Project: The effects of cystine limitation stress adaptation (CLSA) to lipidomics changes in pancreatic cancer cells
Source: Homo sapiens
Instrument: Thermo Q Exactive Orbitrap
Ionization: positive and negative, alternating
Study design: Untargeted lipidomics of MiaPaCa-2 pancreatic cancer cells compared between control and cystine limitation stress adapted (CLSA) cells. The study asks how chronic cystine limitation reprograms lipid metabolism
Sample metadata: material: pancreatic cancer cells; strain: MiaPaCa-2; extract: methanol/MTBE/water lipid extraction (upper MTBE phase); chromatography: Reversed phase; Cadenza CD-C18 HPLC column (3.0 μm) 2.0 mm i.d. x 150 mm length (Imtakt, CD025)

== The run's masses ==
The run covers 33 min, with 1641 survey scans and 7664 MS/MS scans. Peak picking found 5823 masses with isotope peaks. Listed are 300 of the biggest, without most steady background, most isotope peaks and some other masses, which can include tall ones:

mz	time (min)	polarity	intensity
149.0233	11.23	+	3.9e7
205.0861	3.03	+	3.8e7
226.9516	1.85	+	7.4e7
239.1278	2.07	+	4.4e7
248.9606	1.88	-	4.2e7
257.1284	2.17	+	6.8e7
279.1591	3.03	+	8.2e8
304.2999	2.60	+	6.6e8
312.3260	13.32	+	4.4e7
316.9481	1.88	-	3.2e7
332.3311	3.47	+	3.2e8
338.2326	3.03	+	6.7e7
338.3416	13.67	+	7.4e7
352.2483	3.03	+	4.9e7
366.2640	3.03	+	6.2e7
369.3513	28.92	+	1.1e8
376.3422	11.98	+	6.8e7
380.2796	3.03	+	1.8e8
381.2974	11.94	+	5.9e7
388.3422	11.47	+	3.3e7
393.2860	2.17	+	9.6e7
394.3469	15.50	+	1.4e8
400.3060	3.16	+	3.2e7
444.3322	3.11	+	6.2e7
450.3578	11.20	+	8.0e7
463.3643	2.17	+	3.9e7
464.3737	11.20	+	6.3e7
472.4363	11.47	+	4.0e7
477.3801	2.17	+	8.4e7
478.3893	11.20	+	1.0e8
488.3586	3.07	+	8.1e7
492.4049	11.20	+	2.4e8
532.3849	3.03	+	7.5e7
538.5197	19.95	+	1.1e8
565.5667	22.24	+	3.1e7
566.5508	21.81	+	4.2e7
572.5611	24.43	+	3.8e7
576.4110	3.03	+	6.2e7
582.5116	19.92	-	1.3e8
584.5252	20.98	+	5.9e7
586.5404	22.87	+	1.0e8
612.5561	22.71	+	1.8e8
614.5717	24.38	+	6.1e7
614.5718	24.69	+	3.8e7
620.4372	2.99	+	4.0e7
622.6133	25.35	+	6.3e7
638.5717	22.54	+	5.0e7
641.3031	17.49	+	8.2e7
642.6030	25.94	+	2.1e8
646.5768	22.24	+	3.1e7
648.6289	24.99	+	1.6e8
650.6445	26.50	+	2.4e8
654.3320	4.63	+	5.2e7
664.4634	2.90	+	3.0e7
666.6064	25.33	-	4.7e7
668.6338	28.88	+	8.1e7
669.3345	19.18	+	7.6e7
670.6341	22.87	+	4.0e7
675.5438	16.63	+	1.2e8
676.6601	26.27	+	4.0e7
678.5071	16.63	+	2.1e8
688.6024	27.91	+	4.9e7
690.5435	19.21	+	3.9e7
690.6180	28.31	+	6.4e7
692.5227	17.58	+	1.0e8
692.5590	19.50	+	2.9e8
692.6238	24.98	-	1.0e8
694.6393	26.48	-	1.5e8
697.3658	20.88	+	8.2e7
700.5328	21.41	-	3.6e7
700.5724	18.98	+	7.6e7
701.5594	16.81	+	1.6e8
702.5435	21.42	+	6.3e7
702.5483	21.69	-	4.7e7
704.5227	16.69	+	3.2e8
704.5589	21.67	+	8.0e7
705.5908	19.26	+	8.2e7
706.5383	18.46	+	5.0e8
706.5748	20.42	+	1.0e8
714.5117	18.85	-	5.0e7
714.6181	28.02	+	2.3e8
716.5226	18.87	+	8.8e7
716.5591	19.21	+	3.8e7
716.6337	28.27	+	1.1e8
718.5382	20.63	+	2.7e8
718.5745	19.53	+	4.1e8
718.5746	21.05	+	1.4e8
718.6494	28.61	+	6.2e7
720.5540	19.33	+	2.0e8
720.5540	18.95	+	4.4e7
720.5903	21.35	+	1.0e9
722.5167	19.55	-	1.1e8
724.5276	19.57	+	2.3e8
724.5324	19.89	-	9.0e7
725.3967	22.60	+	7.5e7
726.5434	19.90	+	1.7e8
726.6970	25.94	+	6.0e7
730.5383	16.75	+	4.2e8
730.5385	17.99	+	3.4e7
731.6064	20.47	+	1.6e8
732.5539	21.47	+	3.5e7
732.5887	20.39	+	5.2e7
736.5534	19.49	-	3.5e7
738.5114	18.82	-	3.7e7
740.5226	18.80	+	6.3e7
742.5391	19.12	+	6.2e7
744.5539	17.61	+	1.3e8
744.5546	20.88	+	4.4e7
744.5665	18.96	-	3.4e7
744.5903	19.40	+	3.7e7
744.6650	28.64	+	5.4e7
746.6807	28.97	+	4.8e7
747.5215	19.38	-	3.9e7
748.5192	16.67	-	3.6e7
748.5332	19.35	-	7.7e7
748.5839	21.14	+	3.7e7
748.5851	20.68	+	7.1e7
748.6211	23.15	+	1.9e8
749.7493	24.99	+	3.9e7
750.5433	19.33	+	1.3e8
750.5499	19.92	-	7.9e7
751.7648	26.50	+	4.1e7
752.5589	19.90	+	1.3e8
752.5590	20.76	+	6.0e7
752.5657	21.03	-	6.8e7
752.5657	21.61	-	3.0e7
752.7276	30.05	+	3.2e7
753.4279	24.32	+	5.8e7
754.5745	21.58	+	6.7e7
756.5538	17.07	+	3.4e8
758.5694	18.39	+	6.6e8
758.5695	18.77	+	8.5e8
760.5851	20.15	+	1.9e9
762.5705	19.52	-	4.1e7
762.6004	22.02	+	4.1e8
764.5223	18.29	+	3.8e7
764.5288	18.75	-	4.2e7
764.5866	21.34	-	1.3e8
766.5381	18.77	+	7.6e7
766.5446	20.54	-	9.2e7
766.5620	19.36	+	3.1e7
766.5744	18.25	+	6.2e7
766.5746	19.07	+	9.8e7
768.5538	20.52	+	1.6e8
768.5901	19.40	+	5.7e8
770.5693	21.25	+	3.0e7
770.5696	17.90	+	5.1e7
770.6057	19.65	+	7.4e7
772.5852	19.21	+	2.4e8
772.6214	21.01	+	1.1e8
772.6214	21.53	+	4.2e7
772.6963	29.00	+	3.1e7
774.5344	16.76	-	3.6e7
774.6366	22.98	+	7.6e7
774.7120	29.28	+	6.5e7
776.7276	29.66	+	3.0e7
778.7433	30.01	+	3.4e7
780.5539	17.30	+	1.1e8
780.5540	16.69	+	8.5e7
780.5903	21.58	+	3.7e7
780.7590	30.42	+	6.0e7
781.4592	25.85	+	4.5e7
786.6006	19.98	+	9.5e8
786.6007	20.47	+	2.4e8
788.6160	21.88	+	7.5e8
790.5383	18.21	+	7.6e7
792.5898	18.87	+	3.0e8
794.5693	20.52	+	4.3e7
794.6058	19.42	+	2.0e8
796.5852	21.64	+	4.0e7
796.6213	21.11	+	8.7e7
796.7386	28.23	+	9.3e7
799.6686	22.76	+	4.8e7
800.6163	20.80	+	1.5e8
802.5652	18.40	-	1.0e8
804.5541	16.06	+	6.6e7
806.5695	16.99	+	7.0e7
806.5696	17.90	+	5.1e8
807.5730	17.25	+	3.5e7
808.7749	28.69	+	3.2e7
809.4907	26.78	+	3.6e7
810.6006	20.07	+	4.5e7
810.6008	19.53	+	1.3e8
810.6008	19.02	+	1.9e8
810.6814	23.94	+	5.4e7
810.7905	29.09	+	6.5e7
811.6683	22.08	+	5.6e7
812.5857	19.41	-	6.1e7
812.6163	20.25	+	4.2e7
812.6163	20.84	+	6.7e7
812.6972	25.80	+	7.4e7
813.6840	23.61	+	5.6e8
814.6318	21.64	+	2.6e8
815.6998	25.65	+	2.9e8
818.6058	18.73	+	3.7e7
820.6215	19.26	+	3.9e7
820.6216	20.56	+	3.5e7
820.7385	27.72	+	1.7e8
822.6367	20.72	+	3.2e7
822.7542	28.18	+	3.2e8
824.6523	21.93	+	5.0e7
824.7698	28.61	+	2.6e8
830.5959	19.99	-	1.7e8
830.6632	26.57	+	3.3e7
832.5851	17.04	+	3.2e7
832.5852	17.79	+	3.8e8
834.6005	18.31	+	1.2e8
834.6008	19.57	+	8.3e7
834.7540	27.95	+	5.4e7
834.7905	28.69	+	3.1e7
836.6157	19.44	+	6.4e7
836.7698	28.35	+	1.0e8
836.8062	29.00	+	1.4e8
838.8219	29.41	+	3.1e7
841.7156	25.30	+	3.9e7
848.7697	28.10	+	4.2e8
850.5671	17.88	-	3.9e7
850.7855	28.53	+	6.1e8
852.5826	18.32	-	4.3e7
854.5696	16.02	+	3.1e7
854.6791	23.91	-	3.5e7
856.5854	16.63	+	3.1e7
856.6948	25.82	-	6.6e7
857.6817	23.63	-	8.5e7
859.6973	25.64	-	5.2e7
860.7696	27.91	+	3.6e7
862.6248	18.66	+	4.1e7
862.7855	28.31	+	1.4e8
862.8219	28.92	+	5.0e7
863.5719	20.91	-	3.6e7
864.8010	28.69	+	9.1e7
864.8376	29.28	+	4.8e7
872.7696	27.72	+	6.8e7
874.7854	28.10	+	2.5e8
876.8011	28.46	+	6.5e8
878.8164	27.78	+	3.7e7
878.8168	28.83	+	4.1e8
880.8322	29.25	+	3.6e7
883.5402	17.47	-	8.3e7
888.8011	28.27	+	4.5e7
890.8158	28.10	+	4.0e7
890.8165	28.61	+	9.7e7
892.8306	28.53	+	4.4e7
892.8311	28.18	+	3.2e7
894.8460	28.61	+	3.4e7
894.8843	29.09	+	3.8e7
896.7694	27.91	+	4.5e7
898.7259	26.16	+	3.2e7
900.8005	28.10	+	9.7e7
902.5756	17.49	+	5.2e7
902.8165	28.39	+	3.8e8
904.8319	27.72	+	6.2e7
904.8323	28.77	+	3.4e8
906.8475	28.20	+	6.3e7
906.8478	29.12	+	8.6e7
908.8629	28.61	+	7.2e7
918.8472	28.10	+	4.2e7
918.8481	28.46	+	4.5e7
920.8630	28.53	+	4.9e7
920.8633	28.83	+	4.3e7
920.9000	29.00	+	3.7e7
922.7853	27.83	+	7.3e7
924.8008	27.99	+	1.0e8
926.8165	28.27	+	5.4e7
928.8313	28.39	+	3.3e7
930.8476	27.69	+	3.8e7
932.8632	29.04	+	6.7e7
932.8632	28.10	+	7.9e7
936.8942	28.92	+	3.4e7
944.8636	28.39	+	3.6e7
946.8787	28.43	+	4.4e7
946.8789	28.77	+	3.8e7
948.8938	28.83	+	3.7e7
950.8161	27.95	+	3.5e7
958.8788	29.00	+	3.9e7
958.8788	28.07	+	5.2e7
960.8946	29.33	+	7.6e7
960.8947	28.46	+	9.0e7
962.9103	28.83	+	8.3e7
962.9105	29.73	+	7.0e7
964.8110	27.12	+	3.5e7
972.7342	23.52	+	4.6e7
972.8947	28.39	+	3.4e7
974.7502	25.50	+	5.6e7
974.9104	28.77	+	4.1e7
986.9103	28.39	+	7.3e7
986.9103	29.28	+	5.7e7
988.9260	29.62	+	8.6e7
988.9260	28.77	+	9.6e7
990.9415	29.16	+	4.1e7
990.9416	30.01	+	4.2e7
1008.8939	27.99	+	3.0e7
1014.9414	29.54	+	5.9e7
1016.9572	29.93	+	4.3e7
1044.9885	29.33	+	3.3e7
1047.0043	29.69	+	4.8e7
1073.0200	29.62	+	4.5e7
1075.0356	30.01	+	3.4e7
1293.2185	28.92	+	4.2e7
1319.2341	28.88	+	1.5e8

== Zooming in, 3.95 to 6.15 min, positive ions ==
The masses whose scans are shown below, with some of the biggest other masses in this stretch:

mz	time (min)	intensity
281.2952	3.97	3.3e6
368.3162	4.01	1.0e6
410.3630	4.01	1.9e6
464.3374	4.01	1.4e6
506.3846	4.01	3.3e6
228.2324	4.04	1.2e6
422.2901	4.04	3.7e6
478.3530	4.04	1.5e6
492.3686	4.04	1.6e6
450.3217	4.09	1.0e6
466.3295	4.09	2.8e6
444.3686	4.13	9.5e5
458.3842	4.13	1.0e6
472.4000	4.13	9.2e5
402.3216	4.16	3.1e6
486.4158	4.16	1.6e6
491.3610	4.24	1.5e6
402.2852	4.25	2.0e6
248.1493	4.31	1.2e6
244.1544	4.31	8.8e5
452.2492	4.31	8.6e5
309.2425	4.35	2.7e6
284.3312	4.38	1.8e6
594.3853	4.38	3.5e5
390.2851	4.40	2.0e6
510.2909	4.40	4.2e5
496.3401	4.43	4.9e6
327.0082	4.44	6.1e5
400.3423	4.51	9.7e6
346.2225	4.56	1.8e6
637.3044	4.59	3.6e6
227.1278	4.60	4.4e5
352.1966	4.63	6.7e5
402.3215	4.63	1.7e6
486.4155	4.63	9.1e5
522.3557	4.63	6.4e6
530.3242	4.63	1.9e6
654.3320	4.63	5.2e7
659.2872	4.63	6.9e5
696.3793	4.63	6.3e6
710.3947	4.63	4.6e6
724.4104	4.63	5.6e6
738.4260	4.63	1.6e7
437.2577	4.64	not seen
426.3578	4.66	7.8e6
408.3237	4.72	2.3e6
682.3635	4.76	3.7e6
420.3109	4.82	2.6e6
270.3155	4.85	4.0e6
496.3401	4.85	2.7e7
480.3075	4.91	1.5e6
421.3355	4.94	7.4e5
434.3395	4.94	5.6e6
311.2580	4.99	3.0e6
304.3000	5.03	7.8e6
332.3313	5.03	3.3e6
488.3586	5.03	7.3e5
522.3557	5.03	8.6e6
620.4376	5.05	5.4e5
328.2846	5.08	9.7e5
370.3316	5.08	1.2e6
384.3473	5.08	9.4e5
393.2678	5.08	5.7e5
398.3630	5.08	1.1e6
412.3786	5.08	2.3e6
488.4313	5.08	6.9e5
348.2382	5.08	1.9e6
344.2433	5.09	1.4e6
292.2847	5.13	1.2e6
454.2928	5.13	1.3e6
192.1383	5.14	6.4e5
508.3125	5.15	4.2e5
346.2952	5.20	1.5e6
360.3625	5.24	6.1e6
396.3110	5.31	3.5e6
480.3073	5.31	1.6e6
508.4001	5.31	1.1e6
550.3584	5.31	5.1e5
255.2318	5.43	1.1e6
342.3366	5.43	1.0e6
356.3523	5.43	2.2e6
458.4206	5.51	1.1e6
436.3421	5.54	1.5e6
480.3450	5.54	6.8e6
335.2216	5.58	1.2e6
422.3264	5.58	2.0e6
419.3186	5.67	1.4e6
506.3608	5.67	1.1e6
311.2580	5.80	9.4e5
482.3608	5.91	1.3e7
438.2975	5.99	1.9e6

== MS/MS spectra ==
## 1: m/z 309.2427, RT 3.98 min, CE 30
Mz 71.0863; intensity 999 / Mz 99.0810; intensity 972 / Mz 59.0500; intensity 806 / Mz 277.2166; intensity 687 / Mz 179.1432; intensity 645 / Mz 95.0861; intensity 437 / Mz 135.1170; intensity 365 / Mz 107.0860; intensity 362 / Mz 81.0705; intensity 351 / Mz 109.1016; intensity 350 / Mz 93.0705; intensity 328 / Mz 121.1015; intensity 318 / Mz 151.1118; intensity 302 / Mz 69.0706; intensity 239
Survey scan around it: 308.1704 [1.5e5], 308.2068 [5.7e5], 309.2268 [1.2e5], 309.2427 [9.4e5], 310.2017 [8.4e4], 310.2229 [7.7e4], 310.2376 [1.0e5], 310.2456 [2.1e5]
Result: Tentatively the lipid FA 18:3;O methyl ester (C19H32O3, [M+H]+). (p = 0.63).
Fragment ions: m/z 59.0500 C3H7O+ | m/z 69.0706 C5H9+ | m/z 71.0863 C5H11+ | m/z 81.0705 C6H9+ | m/z 93.0705 C7H9+ | m/z 95.0861 C7H11+ | m/z 99.0810 C6H11O+ | m/z 107.0860 C8H11+ | m/z 109.1016 C8H13+ | m/z 121.1015 C9H13+ | m/z 135.1170 C10H15+ | m/z 151.1118 C10H15O+ | m/z 179.1432 C12H19O+ | m/z 277.2166 C18H29O2+

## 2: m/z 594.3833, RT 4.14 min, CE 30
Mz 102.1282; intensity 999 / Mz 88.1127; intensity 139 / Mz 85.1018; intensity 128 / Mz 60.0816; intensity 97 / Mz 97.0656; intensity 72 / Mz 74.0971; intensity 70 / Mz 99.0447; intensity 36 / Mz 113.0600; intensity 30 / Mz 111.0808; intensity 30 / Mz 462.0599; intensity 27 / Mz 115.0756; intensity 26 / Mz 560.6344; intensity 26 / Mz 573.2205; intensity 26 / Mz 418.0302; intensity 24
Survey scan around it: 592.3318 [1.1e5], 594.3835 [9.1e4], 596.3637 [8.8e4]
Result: Fragments with one fitting formula: 102.1282 C6H16N+, 97.0656 C6H9O+, 88.1127 C5H14N+, 85.1018 C6H13+, 74.0971 C4H12N+, 60.0816 C3H10N+. Candidate ion formulas, none certain: C29H56NO11+, score 0.18; C33H56NO6S+, score 0.08. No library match.

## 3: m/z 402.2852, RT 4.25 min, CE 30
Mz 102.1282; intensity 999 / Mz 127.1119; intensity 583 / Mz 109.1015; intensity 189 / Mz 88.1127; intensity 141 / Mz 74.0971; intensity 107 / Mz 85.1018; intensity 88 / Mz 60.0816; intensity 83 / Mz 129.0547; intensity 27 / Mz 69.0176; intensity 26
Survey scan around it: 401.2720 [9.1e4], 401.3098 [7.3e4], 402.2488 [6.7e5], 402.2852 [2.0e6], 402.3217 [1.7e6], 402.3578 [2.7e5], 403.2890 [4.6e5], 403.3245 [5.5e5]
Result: Tentative composition C21H40NO6+. (p = 0.72) The spectrum may be mixed.
Fragment ions: m/z 60.0816 C3H10N+ | m/z 74.0971 C4H12N+ | m/z 85.1018 C6H13+ | m/z 88.1127 C5H14N+ | m/z 102.1282 C6H16N+ | m/z 109.1015 C8H13+ | m/z 127.1119 C8H15O+

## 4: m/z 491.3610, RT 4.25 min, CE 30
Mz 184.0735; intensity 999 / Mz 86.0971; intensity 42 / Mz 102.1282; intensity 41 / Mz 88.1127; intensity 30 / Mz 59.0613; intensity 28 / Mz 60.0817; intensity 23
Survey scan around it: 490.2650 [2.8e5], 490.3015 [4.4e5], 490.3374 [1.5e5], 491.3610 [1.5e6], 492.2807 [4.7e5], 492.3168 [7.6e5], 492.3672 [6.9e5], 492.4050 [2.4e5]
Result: Tentative composition C25H52N2O5P+. (p = 0.79).
Fragment ions: m/z 86.0971 C5H12N+ | m/z 102.1282 C6H16N+ | m/z 184.0735 C5H15NO4P+

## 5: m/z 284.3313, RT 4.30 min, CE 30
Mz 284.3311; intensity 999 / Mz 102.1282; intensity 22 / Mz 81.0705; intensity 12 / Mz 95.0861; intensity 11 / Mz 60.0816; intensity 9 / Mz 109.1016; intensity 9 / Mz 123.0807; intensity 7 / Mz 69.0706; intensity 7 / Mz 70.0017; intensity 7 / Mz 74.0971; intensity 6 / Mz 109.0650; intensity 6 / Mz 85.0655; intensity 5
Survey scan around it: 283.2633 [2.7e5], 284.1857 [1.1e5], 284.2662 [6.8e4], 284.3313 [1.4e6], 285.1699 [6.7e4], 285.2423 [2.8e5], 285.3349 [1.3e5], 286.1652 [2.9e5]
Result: The ion is C19H42N+.

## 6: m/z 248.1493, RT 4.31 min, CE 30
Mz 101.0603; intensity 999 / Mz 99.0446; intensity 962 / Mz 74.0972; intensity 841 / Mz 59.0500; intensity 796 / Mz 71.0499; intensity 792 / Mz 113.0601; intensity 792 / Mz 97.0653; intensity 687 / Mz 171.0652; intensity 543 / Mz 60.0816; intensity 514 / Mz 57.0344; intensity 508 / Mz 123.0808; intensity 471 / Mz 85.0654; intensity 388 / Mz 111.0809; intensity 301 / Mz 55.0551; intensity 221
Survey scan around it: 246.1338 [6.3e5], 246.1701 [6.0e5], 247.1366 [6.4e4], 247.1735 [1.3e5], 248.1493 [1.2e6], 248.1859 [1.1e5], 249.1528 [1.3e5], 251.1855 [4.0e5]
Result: Tentative composition C11H22NO5+. (p = 0.87).
Fragment ions: m/z 55.0551 C4H7+ | m/z 57.0344 C3H5O+ | m/z 59.0500 C3H7O+ | m/z 71.0499 C4H7O+ | m/z 85.0654 C5H9O+ | m/z 97.0653 C6H9O+ | m/z 99.0446 C5H7O2+ | m/z 101.0603 C5H9O2+ | m/z 111.0809 C7H11O+ | m/z 113.0601 C6H9O2+ | m/z 123.0808 C8H11O+ | m/z 171.0652 C8H11O4+

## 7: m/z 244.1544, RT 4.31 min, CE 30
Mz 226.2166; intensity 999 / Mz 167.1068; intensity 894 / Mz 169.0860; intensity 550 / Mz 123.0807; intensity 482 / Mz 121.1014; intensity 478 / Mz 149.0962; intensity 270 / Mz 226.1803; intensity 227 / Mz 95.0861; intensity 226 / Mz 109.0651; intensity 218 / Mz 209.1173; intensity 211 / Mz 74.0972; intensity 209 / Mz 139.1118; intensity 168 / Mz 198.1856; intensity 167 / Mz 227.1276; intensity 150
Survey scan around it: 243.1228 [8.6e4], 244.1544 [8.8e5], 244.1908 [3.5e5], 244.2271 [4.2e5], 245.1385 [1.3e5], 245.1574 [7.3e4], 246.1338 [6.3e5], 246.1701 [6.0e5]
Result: The ion is C12H22NO4+. (p = 1.00).
Fragment ions: m/z 95.0861 C7H11+ | m/z 109.0651 C7H9O+ | m/z 121.1014 C9H13+ | m/z 123.0807 C8H11O+ | m/z 139.1118 C9H15O+ | m/z 149.0962 C10H13O+ | m/z 167.1068 C10H15O2+ | m/z 169.0860 C9H13O3+ | m/z 209.1173 C12H17O3+ | m/z 227.1276 C12H19O4+

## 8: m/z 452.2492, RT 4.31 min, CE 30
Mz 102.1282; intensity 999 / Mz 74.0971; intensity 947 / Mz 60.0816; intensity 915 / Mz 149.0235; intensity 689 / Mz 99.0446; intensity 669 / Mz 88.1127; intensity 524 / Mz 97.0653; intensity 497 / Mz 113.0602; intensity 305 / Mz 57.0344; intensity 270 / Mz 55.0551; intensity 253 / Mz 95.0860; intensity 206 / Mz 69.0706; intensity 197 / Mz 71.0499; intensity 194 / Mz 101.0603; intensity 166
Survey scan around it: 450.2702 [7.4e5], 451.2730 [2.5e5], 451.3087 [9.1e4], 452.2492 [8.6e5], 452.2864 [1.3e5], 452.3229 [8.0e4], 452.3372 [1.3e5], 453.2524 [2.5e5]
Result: Candidate ion formulas, none certain: C20H38NO10+, score 0.83. If C20H38NO10+: fragments: 149.0235 C8H5O3+, 113.0602 C6H9O2+, 101.0603 C5H9O2+, 99.0446 C5H7O2+, 97.0653 C6H9O+, 95.0860 C7H11+, 71.0499 C4H7O+, 69.0706 C5H9+, 57.0344 C3H5O+, 55.0551 C4H7+. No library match.

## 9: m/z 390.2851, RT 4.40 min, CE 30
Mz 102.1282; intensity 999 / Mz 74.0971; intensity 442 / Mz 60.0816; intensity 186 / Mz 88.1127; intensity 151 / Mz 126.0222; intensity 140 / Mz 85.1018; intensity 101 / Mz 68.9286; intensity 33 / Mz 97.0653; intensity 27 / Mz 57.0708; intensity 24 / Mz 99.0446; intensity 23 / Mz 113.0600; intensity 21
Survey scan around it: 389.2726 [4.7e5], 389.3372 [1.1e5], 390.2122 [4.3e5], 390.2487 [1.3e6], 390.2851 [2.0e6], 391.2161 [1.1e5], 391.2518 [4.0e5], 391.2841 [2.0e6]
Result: Fragments with one fitting formula: 102.1282 C6H16N+, 88.1127 C5H14N+, 85.1018 C6H13+, 74.0971 C4H12N+, 60.0816 C3H10N+. Candidate ion formulas, none certain: C20H40NO6+, score 0.77. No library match.

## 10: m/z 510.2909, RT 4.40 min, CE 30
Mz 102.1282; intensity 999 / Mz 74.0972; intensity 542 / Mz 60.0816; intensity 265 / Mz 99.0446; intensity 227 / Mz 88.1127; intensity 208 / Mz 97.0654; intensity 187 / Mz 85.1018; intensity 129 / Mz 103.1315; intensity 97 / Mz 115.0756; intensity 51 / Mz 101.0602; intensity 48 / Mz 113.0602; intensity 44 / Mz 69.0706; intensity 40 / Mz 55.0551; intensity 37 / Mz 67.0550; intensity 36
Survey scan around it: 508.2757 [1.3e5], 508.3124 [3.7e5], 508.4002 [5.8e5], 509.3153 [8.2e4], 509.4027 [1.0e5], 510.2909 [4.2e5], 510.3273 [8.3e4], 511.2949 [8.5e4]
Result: Candidate ion formulas, none certain: C23H44NO11+, score 0.83. If C23H44NO11+: assigned product ions: 115.0756 C6H11O2+, 113.0602 C6H9O2+, 101.0602 C5H9O2+, 99.0446 C5H7O2+, 97.0654 C6H9O+, 85.1018 C6H13+. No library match.

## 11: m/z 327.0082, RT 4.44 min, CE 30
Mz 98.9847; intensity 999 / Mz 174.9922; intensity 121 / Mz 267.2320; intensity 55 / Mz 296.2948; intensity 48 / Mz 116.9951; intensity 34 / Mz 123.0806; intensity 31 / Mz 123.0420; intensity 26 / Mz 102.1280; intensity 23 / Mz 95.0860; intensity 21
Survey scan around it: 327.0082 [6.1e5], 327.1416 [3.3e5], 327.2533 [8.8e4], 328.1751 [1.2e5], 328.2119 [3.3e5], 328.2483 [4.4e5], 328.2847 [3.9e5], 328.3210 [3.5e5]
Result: The ion is C9H19Cl3O4P+.

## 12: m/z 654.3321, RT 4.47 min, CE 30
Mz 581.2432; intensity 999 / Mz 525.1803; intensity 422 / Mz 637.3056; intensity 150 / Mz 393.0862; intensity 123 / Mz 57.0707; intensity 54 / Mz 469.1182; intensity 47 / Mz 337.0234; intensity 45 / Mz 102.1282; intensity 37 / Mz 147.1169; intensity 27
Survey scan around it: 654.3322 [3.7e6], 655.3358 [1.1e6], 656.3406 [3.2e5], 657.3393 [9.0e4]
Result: [M+NH4]+ of C33H50O8P2; best candidate, uncertain: CC(C)(C)c1ccc(OP2(=O)OCC3(CO2)COP(=O)(Oc2ccc(C(C)(C)C)cc2C(C)(C)C)OC3)c(C(C)(C)C)c1. (p = 0.65).
Fragment ions: m/z 57.0707 C4H9+ | m/z 337.0234 C11H15O8P2+ | m/z 393.0862 C15H23O8P2+ | m/z 469.1182 C21H27O8P2+ | m/z 525.1803 C25H35O8P2+ | m/z 581.2432 C29H43O8P2+ | m/z 637.3056 C33H51O8P2+
Possible structures for C33H50O8P2 [M+NH4]+ (probability): CC(C)(C)c1ccc(OP2(=O)OCC3(CO2)COP(=O)(Oc2ccc(C(C)(C)C)cc2C(C)(C)C)OC3)c(C(C)(C)C)c1, p=0.65 | other, p=0.35

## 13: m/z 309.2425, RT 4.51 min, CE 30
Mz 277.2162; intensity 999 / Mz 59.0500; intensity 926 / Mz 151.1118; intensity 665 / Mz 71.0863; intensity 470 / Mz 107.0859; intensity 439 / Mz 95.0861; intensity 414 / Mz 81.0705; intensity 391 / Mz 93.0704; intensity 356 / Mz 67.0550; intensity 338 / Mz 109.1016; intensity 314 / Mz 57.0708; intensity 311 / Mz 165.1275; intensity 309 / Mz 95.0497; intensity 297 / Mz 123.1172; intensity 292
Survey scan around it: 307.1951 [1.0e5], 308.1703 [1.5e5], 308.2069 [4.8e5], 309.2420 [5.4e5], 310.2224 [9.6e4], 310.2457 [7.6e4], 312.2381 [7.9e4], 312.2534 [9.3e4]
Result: Probably FA 18:3;O methyl ester, C19H32O3, as [M+H]+. (p = 0.72).
Fragment ions: m/z 57.0708 C4H9+ | m/z 59.0500 C3H7O+ | m/z 67.0550 C5H7+ | m/z 71.0863 C5H11+ | m/z 81.0705 C6H9+ | m/z 93.0704 C7H9+ | m/z 95.0497 C6H7O+ | m/z 95.0861 C7H11+ | m/z 107.0859 C8H11+ | m/z 109.1016 C8H13+ | m/z 123.1172 C9H15+ | m/z 151.1118 C10H15O+ | m/z 165.1275 C11H17O+ | m/z 277.2162 C18H29O2+

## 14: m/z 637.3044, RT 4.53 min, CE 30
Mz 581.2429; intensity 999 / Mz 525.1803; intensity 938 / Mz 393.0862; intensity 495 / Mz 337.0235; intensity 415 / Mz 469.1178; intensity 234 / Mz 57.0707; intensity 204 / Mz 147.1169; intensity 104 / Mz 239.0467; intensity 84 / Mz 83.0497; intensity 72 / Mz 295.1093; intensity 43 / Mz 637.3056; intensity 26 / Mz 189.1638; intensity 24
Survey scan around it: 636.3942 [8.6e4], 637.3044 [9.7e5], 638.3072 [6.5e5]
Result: Comes out with scan 12, and together they fit one molecule, C33H50O8P2, as [M+NH4]+ there and [M+H]+ here. So this ion is probably C33H51O8P2+.
Fragment ions: m/z 57.0707 C4H9+ | m/z 83.0497 C5H7O+ | m/z 147.1169 C11H15+ | m/z 239.0467 C11H12O4P+ | m/z 295.1093 C15H20O4P+ | m/z 337.0235 C11H15O8P2+ | m/z 393.0862 C15H23O8P2+ | m/z 469.1178 C21H27O8P2+ | m/z 525.1803 C25H35O8P2+ | m/z 581.2429 C29H43O8P2+ | m/z 637.3056 C33H51O8P2+ precursor

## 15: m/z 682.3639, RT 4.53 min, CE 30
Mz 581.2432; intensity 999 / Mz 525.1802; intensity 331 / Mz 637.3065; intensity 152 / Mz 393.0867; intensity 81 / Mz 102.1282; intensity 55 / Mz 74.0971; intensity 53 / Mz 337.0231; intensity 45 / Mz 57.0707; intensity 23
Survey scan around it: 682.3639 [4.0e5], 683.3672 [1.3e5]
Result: Neutral losses: C2H7N to 637.3065. Fragments with one fitting formula: 102.1282 C6H16N+, 74.0971 C4H12N+. Formula: undetermined. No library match.

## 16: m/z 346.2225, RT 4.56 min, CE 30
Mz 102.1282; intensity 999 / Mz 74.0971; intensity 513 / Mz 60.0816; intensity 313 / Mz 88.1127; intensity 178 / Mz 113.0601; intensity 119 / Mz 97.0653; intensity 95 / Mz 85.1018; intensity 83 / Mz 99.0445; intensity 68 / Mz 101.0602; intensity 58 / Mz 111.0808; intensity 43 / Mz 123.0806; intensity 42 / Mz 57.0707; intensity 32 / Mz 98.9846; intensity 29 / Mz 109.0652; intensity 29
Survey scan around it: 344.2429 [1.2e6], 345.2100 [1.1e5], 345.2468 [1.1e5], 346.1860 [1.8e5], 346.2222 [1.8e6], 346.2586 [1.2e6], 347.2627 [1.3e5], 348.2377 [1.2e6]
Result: Tentative composition C17H32NO6+. (p = 0.89).
Fragment ions: m/z 85.1018 C6H13+ | m/z 97.0653 C6H9O+ | m/z 99.0445 C5H7O2+ | m/z 101.0602 C5H9O2+ | m/z 111.0808 C7H11O+ | m/z 113.0601 C6H9O2+ | m/z 123.0806 C8H11O+

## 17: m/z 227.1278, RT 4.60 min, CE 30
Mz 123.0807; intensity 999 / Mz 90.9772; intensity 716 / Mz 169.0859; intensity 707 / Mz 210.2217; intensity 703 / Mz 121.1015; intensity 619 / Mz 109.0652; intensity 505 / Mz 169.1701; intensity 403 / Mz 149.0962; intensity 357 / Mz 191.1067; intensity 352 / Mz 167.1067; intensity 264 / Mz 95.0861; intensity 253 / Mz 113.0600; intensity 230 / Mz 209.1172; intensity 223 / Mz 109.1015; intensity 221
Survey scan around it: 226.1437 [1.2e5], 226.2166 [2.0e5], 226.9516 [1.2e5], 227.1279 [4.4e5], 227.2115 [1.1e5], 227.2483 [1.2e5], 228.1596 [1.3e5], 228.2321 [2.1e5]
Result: Neutral losses: 2 H2O to 191.1067. Fragments with one fitting formula: 149.0962 C10H13O+, 123.0807 C8H11O+, 121.1015 C9H13+, 113.0600 C6H9O2+, 109.1015 C8H13+, 109.0652 C7H9O+, 95.0861 C7H11+. Formula: undetermined. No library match. The spectrum may be mixed.

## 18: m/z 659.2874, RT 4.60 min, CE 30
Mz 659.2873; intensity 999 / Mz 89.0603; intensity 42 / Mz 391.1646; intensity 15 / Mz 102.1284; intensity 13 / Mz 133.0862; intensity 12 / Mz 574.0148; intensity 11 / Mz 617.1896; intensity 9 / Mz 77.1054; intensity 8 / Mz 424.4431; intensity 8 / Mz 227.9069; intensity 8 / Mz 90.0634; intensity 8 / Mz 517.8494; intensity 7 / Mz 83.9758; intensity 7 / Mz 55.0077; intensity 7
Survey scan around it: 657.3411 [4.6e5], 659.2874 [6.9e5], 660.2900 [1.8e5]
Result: Elutes with scan 12, and together they fit one molecule, C33H50O8P2, as [M+NH4]+ there and [M+Na]+ here. So this ion is probably C33H50NaO8P2+.

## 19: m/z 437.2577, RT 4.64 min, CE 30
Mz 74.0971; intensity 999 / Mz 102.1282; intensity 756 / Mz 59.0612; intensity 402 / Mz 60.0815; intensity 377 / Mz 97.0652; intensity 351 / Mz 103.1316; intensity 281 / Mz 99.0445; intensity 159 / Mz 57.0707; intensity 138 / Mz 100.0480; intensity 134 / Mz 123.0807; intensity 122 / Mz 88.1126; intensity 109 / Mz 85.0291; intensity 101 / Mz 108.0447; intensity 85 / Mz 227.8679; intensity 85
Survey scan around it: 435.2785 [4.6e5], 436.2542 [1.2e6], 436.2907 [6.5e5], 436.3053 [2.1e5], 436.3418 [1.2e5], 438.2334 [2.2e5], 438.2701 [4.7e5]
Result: Fragments with one fitting formula: 123.0807 C8H11O+, 108.0447 C6H6NO+, 102.1282 C6H16N+, 99.0445 C5H7O2+, 97.0652 C6H9O+, 88.1126 C5H14N+, 85.0291 C4H5O2+, 74.0971 C4H12N+, 60.0815 C3H10N+, 59.0612 C2H7N2+. Formula: undetermined. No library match.

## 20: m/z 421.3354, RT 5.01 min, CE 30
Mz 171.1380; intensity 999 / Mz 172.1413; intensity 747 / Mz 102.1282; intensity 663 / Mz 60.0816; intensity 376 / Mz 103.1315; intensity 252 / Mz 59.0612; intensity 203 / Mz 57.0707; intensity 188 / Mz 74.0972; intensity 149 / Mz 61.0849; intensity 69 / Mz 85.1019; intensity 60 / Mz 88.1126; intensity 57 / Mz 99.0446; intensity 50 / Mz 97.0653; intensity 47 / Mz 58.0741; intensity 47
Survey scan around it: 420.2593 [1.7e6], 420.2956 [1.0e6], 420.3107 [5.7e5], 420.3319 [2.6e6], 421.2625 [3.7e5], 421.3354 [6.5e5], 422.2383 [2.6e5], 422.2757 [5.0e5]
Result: Fragments with one fitting formula: 102.1282 C6H16N+, 99.0446 C5H7O2+, 88.1126 C5H14N+, 85.1019 C6H13+, 74.0972 C4H12N+, 59.0612 C2H7N2+. Formula: undetermined. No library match. The spectrum may be mixed.

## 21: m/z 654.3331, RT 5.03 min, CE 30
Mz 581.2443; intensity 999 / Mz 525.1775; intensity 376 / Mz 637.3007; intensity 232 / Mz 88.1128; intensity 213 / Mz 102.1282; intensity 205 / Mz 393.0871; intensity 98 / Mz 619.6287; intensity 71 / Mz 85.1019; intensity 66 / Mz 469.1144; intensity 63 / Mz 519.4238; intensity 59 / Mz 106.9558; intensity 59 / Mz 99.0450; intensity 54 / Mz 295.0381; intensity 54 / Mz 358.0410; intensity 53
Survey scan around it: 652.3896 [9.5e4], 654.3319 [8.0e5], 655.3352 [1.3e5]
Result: Tentative composition C33H54NO8P2+. (p = 0.58).
Fragment ions: m/z 85.1019 C6H13+ | m/z 99.0450 C5H7O2+ | m/z 393.0871 C15H23O8P2+ | m/z 581.2443 C29H43O8P2+

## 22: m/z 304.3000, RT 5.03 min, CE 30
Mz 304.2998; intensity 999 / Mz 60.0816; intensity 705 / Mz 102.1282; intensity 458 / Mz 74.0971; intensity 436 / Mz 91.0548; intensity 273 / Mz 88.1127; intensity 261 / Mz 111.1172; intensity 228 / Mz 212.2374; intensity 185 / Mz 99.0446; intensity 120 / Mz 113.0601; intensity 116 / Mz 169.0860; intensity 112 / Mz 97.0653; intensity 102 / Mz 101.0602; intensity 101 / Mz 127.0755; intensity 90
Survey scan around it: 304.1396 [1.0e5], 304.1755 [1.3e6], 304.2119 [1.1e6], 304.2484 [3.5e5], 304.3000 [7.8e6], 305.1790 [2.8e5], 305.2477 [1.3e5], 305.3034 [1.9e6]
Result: [M]+ of C21H38N; probably Benzododecinium, CCCCCCCCCCCC[N+](C)(C)Cc1ccccc1 or a near isomer. (p = 0.82).
Fragment ions: m/z 60.0816 C3H10N+ | m/z 74.0971 C4H12N+ | m/z 88.1127 C5H14N+ | m/z 91.0548 C7H7+ | m/z 102.1282 C6H16N+ | m/z 111.1172 C8H15+ | m/z 212.2374 C14H30N+ | m/z 304.2998 C21H38N+ precursor
Possible structures for C21H38N [M]+ (probability): Benzododecinium, CCCCCCCCCCCC[N+](C)(C)Cc1ccccc1, p=0.35 | other, p=0.65

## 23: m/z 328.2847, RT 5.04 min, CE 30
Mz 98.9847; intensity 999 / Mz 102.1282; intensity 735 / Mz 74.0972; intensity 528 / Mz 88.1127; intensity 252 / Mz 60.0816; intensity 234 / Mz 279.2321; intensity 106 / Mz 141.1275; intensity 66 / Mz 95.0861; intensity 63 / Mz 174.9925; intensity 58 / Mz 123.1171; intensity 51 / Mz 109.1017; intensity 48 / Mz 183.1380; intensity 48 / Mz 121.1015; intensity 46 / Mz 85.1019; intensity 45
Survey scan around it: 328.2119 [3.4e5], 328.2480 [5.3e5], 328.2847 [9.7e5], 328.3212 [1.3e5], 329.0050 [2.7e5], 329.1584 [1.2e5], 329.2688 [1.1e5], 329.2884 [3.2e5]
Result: The ion is C19H38NO3+. (p = 1.00) The spectrum may be mixed.
Fragment ions: m/z 85.1019 C6H13+ | m/z 95.0861 C7H11+ | m/z 109.1017 C8H13+ | m/z 121.1015 C9H13+ | m/z 123.1171 C9H15+ | m/z 141.1275 C9H17O+ | m/z 183.1380 C11H19O2+ | m/z 279.2321 C18H31O2+

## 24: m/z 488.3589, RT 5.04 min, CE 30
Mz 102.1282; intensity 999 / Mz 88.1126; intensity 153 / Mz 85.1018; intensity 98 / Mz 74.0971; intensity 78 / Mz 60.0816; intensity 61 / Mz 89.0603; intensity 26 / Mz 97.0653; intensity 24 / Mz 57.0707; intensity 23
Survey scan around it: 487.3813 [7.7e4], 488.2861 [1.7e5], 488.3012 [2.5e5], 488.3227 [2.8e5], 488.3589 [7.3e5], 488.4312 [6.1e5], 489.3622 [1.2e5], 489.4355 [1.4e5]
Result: Tentative composition C26H50NO7+. The call may need more than this one scan. (p = 0.79) The spectrum may be mixed.
Fragment ions: m/z 85.1018 C6H13+

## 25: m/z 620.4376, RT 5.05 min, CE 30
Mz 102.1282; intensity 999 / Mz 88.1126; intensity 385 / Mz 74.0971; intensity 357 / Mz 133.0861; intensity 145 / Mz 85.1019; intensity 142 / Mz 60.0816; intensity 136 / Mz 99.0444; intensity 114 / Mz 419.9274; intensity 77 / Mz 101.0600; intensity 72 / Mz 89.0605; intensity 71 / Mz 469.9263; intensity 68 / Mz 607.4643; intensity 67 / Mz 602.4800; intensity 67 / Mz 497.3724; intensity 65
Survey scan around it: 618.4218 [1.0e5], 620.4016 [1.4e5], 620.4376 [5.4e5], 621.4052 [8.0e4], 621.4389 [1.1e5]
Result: Tentative composition C32H62NO10+. The call may need more than this one scan. (p = 0.76).
Fragment ions: m/z 85.1019 C6H13+ | m/z 89.0605 C4H9O2+ | m/z 99.0444 C5H7O2+ | m/z 101.0600 C5H9O2+ | m/z 133.0861 C6H13O3+

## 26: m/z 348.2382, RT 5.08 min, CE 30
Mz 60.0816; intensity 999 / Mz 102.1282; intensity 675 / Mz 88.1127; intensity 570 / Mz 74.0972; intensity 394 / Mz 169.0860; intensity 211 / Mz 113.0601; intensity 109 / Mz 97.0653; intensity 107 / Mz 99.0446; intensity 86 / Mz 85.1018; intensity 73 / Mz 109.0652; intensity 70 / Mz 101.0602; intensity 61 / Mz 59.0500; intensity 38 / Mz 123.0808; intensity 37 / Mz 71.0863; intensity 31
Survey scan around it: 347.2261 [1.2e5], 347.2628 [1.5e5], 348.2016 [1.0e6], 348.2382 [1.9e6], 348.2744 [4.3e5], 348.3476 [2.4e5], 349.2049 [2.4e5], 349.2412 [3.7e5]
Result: Tentative composition C17H34NO6+. (p = 0.85).
Fragment ions: m/z 85.1018 C6H13+ | m/z 97.0653 C6H9O+ | m/z 99.0446 C5H7O2+ | m/z 101.0602 C5H9O2+ | m/z 109.0652 C7H9O+ | m/z 113.0601 C6H9O2+ | m/z 169.0860 C9H13O3+

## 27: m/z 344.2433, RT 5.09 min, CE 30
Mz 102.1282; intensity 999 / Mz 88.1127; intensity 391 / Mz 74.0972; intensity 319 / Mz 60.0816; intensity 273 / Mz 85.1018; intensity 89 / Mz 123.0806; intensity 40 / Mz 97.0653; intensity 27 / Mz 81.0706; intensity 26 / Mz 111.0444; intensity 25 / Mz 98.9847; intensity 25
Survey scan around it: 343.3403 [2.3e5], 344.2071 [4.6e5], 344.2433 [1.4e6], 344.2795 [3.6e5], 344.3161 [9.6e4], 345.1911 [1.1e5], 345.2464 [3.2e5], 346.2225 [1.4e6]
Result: Tentative composition C18H34NO5+. (p = 0.81).
Fragment ions: m/z 60.0816 C3H10N+ | m/z 74.0972 C4H12N+ | m/z 85.1018 C6H13+ | m/z 88.1127 C5H14N+ | m/z 102.1282 C6H16N+

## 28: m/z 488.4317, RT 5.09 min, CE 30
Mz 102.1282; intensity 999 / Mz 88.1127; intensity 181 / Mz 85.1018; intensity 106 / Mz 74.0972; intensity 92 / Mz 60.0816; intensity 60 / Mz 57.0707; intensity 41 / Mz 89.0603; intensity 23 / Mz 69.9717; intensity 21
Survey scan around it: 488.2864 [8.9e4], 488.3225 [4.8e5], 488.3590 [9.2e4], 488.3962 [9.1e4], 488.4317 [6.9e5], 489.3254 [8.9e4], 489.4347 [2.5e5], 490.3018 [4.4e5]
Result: Candidate ion formulas, none certain: C28H58NO5+, score 0.91. If C28H58NO5+: peaks explained: 85.1018 C6H13+, 57.0707 C4H9+. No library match. The spectrum may be mixed.

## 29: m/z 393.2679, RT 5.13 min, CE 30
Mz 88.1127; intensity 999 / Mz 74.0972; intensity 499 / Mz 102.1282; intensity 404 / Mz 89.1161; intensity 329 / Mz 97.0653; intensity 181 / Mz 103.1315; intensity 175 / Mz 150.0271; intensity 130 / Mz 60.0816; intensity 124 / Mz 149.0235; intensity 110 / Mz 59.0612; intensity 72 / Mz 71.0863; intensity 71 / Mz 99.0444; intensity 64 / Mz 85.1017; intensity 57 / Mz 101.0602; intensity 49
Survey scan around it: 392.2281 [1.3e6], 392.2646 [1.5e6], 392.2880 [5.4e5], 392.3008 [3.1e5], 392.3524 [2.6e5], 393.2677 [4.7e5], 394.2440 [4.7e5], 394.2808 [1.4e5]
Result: Fragments with one fitting formula: 102.1282 C6H16N+, 99.0444 C5H7O2+, 97.0653 C6H9O+, 88.1127 C5H14N+, 85.1017 C6H13+, 74.0972 C4H12N+, 71.0863 C5H11+, 60.0816 C3H10N+, 59.0612 C2H7N2+. Formula: undetermined. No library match.

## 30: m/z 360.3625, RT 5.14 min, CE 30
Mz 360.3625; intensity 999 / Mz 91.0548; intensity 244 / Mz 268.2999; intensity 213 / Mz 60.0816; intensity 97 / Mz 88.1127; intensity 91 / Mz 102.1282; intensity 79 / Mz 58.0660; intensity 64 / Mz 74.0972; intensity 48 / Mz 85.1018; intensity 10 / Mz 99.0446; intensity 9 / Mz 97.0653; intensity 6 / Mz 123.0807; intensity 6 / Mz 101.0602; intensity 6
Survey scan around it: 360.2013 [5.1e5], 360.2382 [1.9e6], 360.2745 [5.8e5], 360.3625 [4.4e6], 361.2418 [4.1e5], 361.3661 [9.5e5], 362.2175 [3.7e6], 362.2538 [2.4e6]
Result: [M]+ of C25H46N; probably Cetalkonium, CCCCCCCCCCCCCCCC[N+](C)(C)Cc1ccccc1 or a near isomer. (p = 0.89).
Fragment ions: m/z 58.0660 C3H8N+ | m/z 60.0816 C3H10N+ | m/z 74.0972 C4H12N+ | m/z 85.1018 C6H13+ | m/z 88.1127 C5H14N+ | m/z 91.0548 C7H7+ | m/z 102.1282 C6H16N+ | m/z 268.2999 C18H38N+ | m/z 360.3625 C25H46N+ precursor

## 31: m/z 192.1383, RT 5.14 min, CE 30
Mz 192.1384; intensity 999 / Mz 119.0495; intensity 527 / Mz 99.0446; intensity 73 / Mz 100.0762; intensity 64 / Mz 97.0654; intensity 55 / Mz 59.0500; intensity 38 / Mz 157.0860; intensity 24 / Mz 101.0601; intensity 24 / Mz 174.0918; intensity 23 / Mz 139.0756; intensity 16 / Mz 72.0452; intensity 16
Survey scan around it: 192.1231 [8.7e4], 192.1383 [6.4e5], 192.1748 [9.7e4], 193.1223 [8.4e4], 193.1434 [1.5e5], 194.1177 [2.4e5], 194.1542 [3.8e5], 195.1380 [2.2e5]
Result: [M+H]+ of C12H17NO, probably DEET, CCN(CC)C(=O)c1cccc(C)c1. (p = 0.76). Class: Benzene and substituted derivatives.
Fragment ions: m/z 59.0500 C3H7O+ | m/z 97.0654 C6H9O+ | m/z 100.0762 C5H10NO+ from *C(=O)N(CC)CC | m/z 119.0495 C8H7O+ from *C(=O)c1cccc(C)c1 | m/z 192.1384 C12H18NO+ precursor
Possible structures for C12H17NO [M+H]+ (probability): DEET, CCN(CC)C(=O)c1cccc(C)c1, p=0.76 | N,N-diethyl-4-methylbenzamide, CCN(CC)C(=O)c1ccc(C)cc1, p=0.04 | other, p=0.20

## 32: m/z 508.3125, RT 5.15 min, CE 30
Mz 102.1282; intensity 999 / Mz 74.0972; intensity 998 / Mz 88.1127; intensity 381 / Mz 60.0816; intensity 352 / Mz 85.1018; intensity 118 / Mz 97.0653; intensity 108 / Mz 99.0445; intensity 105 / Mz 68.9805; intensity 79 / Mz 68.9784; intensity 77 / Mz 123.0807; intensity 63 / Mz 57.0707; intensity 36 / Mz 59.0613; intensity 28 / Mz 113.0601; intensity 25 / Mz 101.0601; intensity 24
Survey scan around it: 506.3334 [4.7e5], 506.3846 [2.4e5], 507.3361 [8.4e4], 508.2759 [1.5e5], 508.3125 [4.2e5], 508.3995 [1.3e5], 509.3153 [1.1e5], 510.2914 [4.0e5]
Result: Candidate ion formulas, none certain: C24H46NO10+, score 0.77. If C24H46NO10+: fragment formulas: 123.0807 C8H11O+, 99.0445 C5H7O2+, 97.0653 C6H9O+, 85.1018 C6H13+. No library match.

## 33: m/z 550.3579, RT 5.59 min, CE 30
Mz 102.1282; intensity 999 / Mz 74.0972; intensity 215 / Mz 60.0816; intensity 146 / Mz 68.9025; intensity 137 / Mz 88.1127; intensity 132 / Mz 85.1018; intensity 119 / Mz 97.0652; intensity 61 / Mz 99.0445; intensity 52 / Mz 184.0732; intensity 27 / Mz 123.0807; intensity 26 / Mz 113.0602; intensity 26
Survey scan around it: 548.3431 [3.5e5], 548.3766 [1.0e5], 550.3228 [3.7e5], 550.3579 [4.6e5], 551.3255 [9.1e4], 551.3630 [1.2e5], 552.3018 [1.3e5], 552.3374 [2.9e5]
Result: Candidate ion formulas, none certain: C27H52NO10+, score 0.77. If C27H52NO10+: fragments: 99.0445 C5H7O2+, 97.0652 C6H9O+, 85.1018 C6H13+. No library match.

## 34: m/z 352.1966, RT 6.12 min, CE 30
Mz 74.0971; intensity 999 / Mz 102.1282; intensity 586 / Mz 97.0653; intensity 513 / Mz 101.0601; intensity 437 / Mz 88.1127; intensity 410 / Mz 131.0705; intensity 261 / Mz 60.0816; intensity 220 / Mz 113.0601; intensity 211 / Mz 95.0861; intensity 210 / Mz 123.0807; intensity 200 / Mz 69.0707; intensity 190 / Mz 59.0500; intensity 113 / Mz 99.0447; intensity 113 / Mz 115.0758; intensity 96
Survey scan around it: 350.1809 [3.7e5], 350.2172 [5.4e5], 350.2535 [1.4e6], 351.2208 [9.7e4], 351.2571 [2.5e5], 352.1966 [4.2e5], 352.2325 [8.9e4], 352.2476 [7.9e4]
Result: Tentative composition C15H30NO8+. (p = 0.78).
Fragment ions: m/z 59.0500 C3H7O+ | m/z 69.0707 C5H9+ | m/z 95.0861 C7H11+ | m/z 97.0653 C6H9O+ | m/z 99.0447 C5H7O2+ | m/z 101.0601 C5H9O2+ | m/z 113.0601 C6H9O2+ | m/z 115.0758 C6H11O2+ | m/z 123.0807 C8H11O+ | m/z 131.0705 C6H11O3+

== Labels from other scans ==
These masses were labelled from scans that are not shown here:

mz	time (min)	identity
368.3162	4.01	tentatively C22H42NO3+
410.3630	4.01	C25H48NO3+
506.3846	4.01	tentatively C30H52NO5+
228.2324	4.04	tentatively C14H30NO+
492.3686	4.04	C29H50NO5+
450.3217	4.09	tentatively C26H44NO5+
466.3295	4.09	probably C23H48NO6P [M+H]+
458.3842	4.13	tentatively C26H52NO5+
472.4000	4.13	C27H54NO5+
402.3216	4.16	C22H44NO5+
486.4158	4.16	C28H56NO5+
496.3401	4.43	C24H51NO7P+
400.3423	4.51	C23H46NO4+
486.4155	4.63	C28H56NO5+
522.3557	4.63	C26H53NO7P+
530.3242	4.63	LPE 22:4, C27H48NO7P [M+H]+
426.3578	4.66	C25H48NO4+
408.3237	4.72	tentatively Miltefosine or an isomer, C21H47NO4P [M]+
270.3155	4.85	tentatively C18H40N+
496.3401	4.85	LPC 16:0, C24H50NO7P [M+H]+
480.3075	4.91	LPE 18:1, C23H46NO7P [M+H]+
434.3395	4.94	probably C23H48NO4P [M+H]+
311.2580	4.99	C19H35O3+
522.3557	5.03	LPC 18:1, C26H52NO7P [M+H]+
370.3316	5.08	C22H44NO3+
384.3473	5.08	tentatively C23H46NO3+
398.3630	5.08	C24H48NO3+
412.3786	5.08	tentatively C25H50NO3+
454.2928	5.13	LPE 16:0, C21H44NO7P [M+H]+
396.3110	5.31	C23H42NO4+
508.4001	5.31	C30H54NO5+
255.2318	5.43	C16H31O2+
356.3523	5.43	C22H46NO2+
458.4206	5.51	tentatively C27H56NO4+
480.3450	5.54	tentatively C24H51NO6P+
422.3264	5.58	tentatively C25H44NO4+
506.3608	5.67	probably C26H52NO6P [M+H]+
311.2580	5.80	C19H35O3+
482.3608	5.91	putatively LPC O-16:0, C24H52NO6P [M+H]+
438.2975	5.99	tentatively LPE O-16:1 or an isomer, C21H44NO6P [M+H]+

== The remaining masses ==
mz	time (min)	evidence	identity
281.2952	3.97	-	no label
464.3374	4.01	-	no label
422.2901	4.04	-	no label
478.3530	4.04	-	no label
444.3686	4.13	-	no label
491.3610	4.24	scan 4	tentatively C25H52N2O5P+
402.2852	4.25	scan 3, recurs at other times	tentatively C21H40NO6+ (the spectrum may be mixed) (perhaps background, or a peak's tail)
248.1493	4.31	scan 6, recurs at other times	tentatively C11H22NO5+ (perhaps background, or a peak's tail)
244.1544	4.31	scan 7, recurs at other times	C12H22NO4+ (perhaps background, or a peak's tail)
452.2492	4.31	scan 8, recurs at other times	no label (perhaps background, or a peak's tail)
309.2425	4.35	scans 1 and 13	likely FA 18:3;O methyl ester, C19H32O3 [M+H]+
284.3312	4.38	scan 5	probably C19H42N+
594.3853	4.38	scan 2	no label
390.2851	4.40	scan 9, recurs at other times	no label (perhaps background, or a peak's tail)
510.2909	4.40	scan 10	no label
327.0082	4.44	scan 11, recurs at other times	probably C9H19Cl3O4P+ (perhaps background, or a peak's tail)
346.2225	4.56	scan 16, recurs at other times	tentatively C17H32NO6+ (perhaps background, or a peak's tail)
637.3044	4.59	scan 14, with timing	probably [M+H]+ of the molecule that gives 654.3320 (C33H50O8P2), usually a lab contaminant
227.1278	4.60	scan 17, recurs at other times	no label (perhaps background, or a peak's tail)
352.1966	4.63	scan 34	tentatively C15H30NO8+
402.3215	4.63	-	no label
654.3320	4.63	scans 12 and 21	tentatively CC(C)(C)c1ccc(OP2(=O)OCC3(CO2)COP(=O)(Oc2ccc(C(C)(C)C)cc2C(C)(C)C)OC3)c(C(C)(C)C)c1, C33H50O8P2 [M+NH4]+, usually a lab contaminant
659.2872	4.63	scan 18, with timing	probably [M+Na]+ of the molecule that gives 654.3320 (C33H50O8P2), usually a lab contaminant
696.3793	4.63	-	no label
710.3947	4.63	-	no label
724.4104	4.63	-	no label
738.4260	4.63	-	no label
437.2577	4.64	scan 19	no label
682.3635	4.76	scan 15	no label
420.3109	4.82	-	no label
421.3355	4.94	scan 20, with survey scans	probably an isotope peak of 420.3321
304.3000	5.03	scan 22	likely Benzododecinium or an isomer, C21H38N [M]+, usually a lab contaminant
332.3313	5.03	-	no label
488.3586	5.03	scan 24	tentatively C26H50NO7+ (the spectrum may be mixed)
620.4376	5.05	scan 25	tentatively C32H62NO10+
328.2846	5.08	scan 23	C19H38NO3+ (the spectrum may be mixed)
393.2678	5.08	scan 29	no label
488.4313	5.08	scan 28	no label
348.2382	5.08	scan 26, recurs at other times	tentatively C17H34NO6+ (perhaps background, or a peak's tail)
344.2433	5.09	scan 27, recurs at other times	tentatively C18H34NO5+ (perhaps background, or a peak's tail)
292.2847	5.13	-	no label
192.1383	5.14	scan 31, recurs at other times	likely DEET, C12H17NO [M+H]+ (perhaps background, or a peak's tail)
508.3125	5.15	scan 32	no label
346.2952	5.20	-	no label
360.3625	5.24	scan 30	likely Cetalkonium or an isomer, C25H46N [M]+, usually a lab contaminant
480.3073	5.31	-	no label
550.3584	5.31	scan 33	no label
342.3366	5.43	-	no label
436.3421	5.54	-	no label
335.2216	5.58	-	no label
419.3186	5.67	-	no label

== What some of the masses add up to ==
- At 4.63 min, 3 masses probably come from one molecule, tentatively CC(C)(C)c1ccc(OP2(=O)OCC3(CO2)COP(=O)(Oc2ccc(C(C)(C)C)cc2C(C)(C)C)OC3)c(C(C)(C)C)c1 (C33H50O8P2), usually a lab contaminant: 654.3320 [M+NH4]+, 637.3044 [M+H]+ and 659.2872 [M+Na]+.